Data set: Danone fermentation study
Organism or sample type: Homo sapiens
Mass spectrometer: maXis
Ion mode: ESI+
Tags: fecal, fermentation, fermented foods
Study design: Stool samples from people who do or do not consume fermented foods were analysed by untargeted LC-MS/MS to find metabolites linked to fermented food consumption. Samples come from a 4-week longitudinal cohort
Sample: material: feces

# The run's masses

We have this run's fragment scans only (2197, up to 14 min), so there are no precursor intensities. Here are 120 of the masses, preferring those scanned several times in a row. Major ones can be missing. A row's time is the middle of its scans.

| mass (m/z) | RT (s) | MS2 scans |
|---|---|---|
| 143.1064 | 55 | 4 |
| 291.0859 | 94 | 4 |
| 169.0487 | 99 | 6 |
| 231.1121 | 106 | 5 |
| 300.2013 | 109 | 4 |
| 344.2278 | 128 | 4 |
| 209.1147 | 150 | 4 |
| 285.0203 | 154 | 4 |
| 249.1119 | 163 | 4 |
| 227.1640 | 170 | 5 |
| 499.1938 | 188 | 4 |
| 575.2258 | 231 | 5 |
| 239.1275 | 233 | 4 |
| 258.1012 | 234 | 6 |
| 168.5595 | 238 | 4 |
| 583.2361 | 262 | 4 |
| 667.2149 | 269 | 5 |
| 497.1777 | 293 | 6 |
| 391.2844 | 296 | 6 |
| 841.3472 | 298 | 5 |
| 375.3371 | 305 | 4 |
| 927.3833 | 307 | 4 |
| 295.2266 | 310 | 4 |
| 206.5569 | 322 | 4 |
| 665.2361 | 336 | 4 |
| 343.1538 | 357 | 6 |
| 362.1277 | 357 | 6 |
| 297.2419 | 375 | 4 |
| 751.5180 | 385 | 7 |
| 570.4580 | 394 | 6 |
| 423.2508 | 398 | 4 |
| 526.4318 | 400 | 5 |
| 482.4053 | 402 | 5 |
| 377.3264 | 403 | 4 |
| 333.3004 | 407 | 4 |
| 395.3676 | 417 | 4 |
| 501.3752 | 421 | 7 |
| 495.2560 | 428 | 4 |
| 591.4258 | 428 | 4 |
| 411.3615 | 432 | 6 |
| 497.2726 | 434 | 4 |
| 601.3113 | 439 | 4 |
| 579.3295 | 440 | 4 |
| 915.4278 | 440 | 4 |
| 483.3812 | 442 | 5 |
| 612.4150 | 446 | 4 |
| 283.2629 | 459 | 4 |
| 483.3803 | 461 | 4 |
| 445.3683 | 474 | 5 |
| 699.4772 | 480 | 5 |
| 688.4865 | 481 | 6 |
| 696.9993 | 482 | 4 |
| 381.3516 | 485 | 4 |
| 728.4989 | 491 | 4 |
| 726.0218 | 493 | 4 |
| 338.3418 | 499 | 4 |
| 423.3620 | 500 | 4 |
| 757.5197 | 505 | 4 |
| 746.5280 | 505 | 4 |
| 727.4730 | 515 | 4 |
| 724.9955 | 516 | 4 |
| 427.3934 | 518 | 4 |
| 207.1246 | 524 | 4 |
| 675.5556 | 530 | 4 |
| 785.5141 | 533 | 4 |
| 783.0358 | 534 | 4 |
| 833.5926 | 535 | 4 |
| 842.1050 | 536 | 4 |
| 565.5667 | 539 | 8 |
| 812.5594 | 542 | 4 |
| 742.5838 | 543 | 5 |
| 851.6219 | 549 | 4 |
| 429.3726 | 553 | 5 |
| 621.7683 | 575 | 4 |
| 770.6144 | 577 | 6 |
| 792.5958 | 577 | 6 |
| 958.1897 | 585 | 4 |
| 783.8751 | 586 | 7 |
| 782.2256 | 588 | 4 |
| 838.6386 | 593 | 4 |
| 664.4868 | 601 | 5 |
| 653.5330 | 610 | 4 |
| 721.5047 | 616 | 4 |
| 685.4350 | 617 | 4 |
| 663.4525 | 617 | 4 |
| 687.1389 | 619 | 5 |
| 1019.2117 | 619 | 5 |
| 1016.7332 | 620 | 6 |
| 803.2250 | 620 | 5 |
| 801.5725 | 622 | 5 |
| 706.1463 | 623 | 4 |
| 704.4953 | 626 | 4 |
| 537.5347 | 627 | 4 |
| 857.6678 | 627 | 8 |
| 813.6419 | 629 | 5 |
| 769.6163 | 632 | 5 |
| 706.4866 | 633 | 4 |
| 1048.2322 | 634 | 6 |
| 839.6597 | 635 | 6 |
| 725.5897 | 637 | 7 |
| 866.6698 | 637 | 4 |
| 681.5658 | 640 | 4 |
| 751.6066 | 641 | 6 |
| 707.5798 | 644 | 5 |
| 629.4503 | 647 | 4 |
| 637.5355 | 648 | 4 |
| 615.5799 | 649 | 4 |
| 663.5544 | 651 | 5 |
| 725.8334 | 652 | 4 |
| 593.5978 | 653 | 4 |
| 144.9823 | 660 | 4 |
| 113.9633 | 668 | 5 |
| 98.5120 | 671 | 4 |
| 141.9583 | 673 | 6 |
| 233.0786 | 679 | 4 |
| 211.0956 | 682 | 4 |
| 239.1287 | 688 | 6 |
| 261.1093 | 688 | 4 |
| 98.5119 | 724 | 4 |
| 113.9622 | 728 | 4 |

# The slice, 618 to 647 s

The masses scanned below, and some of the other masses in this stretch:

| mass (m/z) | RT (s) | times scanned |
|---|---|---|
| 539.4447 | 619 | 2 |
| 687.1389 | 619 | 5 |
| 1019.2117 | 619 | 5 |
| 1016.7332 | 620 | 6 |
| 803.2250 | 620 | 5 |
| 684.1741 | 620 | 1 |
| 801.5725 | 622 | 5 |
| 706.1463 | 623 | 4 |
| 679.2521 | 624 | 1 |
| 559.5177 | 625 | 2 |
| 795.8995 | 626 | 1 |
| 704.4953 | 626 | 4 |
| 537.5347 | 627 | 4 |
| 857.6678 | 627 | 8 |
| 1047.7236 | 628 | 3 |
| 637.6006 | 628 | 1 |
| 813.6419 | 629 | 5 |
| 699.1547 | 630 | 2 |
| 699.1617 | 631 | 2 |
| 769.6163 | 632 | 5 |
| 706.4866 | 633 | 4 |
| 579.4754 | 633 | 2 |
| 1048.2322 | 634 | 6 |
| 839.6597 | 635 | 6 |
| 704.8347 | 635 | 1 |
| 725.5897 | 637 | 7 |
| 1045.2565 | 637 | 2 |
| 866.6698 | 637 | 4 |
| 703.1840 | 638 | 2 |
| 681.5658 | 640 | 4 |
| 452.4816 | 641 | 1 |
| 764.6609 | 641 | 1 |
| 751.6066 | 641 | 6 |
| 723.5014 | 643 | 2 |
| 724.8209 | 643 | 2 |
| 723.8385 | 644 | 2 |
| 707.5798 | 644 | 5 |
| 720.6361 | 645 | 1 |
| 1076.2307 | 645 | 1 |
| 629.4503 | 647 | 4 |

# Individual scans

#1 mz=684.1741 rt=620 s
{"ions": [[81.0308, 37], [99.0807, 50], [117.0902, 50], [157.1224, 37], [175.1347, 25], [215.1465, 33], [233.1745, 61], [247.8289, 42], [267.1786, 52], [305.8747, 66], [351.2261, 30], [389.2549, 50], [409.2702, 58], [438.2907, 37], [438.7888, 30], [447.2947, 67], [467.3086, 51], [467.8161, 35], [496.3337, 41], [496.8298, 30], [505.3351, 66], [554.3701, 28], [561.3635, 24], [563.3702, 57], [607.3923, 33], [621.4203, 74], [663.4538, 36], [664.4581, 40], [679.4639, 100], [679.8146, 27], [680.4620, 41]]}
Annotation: Low-mass fragments fit 157.1224 C9H17O2+, 99.0807 C6H11O+.

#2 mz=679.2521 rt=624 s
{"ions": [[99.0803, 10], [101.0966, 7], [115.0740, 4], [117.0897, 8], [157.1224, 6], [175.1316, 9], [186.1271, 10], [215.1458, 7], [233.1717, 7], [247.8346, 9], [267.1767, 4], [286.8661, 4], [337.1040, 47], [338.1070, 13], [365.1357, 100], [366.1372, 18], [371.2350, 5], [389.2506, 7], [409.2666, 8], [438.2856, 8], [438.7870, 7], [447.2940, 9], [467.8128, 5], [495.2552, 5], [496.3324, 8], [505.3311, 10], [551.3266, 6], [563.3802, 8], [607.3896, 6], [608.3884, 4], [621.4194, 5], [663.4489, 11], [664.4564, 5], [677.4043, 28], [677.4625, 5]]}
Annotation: Low-mass fragments fit 157.1224 C9H17O2+, 101.0966 C6H13O+.

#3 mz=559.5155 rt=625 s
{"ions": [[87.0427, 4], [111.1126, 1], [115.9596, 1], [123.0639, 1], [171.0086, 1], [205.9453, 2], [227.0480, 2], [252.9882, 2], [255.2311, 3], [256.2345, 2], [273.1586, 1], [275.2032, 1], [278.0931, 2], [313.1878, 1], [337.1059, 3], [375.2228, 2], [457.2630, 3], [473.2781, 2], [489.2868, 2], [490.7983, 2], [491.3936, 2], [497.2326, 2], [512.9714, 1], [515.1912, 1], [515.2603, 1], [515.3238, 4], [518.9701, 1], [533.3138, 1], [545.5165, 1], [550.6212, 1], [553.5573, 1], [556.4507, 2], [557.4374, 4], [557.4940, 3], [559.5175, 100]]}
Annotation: Best ion formula, uncertain: C34H68N2NaO2+. Another ion of the same compound would help confirm this.

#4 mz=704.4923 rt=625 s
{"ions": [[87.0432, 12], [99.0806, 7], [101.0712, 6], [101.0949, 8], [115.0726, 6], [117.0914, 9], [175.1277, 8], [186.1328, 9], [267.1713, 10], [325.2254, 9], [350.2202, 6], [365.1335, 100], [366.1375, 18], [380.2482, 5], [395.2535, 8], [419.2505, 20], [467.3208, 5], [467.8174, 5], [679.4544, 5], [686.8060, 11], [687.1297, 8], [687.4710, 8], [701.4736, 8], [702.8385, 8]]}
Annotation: Low-mass fragments fit 117.0914 C6H13O2+, 101.0712 C4H9N2O+, 99.0806 C6H11O+, 87.0432 C4H7O2+.

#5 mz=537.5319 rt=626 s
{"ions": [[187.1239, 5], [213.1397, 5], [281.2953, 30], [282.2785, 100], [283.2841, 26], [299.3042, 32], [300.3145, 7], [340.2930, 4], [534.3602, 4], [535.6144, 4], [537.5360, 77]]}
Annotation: [M+H]+ of C34H68N2O2; a weak lead is N-[2-(hexadecanoylamino)ethyl]hexadecanamide, CCCCCCCCCCCCCCCC(=O)NCCNC(=O)CCCCCCCCCCCCCCC or something close to it. Estimated probability 0.65. Class: Fatty Acyls.
Peak assignments: 281.2953: C18H37N2+; 282.2785: C18H36NO+; 299.3042: C18H39N2O+; 537.5360: precursor

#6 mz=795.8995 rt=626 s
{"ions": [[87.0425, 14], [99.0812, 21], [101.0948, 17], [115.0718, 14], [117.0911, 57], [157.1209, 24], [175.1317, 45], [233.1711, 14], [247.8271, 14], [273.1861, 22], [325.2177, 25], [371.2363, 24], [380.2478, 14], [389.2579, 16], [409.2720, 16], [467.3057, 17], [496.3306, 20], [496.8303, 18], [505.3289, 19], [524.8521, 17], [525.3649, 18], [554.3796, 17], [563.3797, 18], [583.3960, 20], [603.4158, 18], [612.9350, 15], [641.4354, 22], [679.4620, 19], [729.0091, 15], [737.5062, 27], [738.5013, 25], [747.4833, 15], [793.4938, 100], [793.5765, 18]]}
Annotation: Low-mass fragments fit 117.0911 C6H13O2+, 99.0812 C6H11O+.

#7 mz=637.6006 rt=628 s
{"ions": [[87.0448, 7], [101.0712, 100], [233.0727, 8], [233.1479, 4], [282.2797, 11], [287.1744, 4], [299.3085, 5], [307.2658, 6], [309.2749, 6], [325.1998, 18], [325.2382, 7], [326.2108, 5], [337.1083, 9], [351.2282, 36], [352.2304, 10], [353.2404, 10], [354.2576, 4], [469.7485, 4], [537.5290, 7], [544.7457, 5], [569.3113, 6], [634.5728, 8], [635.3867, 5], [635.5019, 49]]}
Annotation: Reads as inorganic or metal-containing ion. This scan alone may not settle the call. Estimated probability 0.78.

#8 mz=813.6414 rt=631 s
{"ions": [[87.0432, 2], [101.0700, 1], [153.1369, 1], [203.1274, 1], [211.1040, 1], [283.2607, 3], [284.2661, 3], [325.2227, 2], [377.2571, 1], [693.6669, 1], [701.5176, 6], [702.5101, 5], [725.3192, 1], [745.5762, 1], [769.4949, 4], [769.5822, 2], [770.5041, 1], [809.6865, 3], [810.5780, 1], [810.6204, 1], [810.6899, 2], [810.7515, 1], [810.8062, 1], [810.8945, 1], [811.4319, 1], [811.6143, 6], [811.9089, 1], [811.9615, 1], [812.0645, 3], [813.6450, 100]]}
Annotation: Mass differences fit C5H8 to 745.5762. Low-mass fragments fit 101.0700 C4H9N2O+, 87.0432 C4H7O2+.

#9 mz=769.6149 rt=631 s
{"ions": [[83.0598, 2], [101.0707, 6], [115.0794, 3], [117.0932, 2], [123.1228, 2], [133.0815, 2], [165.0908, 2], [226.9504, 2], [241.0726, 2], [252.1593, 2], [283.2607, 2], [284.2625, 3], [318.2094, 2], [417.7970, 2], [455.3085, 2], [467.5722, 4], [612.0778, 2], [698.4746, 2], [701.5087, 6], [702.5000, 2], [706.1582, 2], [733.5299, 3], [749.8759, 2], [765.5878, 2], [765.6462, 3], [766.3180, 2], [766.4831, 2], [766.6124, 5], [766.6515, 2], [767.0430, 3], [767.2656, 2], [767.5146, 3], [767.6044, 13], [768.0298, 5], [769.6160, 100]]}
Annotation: Low-mass fragments fit 101.0707 C4H9N2O+, 83.0598 C4H7N2+.

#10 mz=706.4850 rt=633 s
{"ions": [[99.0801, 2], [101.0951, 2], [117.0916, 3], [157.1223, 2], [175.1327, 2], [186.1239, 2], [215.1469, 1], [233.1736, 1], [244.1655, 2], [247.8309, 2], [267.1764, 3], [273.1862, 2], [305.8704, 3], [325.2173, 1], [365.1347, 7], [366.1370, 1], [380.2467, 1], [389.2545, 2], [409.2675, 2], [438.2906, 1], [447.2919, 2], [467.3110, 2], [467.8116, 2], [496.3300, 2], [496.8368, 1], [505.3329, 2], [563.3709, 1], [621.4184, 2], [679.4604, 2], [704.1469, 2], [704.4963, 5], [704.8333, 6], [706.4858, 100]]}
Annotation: Low-mass fragments fit 157.1223 C9H17O2+, 117.0916 C6H13O2+.

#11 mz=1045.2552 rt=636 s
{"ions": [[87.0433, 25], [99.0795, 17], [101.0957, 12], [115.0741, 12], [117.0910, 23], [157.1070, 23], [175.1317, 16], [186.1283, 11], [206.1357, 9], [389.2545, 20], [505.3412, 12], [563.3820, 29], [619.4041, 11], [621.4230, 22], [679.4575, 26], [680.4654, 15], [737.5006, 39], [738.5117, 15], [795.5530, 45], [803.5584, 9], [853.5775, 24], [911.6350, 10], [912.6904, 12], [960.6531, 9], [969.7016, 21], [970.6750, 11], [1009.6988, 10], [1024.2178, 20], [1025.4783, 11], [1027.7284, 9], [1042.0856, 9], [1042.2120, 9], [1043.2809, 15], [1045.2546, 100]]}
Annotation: Low-mass fragments fit 117.0910 C6H13O2+, 87.0433 C4H7O2+.

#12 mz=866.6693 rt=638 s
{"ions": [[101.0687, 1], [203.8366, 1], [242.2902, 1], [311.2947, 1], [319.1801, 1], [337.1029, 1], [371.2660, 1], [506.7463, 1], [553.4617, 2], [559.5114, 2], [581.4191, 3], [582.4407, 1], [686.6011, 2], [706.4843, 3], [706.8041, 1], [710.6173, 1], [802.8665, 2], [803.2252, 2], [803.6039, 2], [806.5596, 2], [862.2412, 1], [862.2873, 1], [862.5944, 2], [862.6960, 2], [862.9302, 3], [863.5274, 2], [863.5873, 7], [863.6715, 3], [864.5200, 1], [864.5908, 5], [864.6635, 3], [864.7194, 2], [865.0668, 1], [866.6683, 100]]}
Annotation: Best ion formula, uncertain: C48H93NNaO10+. Another ion of the same compound would help confirm this.

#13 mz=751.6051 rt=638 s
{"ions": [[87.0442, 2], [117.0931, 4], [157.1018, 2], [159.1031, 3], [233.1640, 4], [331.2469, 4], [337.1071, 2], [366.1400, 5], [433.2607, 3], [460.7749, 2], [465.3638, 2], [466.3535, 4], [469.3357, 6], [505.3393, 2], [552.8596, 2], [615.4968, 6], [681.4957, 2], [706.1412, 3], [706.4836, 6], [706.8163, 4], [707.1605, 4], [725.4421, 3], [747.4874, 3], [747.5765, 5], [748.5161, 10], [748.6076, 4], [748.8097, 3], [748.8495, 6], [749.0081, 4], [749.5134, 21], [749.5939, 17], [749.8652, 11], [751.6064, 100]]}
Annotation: Low-mass fragments fit 157.1018 C12H13+, 87.0442 C4H7O2+.

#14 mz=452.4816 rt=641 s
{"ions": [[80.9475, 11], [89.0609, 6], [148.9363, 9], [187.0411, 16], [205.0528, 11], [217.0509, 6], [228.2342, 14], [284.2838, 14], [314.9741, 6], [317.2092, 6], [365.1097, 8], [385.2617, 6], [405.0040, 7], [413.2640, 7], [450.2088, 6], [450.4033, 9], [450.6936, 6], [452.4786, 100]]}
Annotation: Best ion formula, uncertain: C30H62NO+. This scan alone may not settle the call.

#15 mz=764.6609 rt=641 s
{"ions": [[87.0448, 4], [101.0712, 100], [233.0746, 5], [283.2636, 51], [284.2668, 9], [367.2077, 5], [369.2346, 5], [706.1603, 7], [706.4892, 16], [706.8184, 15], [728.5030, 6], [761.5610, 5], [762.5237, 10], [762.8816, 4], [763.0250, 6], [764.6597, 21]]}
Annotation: Best ion formula, uncertain: C43H90NO9+. Some main peaks are unassigned, so the spectrum may be mixed.

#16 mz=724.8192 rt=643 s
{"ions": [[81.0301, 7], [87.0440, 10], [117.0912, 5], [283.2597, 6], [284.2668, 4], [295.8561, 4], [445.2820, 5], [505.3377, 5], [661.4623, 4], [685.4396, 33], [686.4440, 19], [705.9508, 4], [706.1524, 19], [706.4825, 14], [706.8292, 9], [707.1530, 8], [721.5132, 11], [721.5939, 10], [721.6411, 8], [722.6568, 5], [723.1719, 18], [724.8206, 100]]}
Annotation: Low-mass fragments fit 117.0912 C6H13O2+, 87.0440 C4H7O2+.

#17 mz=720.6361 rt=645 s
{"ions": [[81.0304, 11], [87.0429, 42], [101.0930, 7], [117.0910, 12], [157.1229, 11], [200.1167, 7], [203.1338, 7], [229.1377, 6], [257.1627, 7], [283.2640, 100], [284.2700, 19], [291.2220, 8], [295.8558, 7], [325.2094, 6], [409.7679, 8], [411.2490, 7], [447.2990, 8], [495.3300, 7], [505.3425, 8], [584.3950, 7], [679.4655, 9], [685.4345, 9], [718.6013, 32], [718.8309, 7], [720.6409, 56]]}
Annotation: Low-mass fragments fit 157.1229 C9H17O2+, 87.0429 C4H7O2+.

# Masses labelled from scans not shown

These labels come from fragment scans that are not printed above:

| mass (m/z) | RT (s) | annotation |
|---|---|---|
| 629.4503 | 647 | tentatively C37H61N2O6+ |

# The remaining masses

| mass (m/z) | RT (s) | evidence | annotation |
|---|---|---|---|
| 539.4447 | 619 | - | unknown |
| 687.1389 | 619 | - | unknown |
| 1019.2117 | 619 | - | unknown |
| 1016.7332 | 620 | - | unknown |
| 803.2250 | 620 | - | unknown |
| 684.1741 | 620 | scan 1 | unknown |
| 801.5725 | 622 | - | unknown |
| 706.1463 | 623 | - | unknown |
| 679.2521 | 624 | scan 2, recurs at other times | unknown (perhaps background, or a peak's tail) |
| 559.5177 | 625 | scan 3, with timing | probably [M+Na]+ of the molecule that gives 537.5347 (tentatively N-[2-(hexadecanoylamino)ethyl]hexadecanamide or an isomer), usually a lab contaminant |
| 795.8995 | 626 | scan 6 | unknown |
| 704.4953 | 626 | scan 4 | unknown |
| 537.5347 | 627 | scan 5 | tentatively N-[2-(hexadecanoylamino)ethyl]hexadecanamide or an isomer, C34H68N2O2 [M+H]+, usually a lab contaminant |
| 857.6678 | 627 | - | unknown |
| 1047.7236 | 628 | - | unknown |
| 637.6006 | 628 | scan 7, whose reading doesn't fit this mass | unknown |
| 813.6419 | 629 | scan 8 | unknown |
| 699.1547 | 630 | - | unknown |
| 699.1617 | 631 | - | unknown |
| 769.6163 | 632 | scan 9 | unknown |
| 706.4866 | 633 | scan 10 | unknown |
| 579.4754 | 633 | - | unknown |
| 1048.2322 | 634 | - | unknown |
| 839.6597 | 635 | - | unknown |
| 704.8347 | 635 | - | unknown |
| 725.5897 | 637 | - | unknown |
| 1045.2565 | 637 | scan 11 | unknown |
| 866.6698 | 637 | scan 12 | tentatively C48H93NNaO10+ |
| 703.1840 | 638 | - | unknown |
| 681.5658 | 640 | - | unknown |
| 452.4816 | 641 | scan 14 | tentatively C30H62NO+ |
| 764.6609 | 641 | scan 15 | tentatively C43H90NO9+ (the spectrum may be mixed) |
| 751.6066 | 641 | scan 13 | unknown |
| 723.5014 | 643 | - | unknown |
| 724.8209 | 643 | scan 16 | unknown |
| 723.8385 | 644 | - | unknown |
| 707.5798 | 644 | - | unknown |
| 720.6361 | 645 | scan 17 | unknown |
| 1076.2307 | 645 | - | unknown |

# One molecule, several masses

- At 627 s, 2 masses probably come from one molecule, tentatively N-[2-(hexadecanoylamino)ethyl]hexadecanamide or an isomer (C34H68N2O2), usually a lab contaminant: 537.5347 [M+H]+ and 559.5177 [M+Na]+.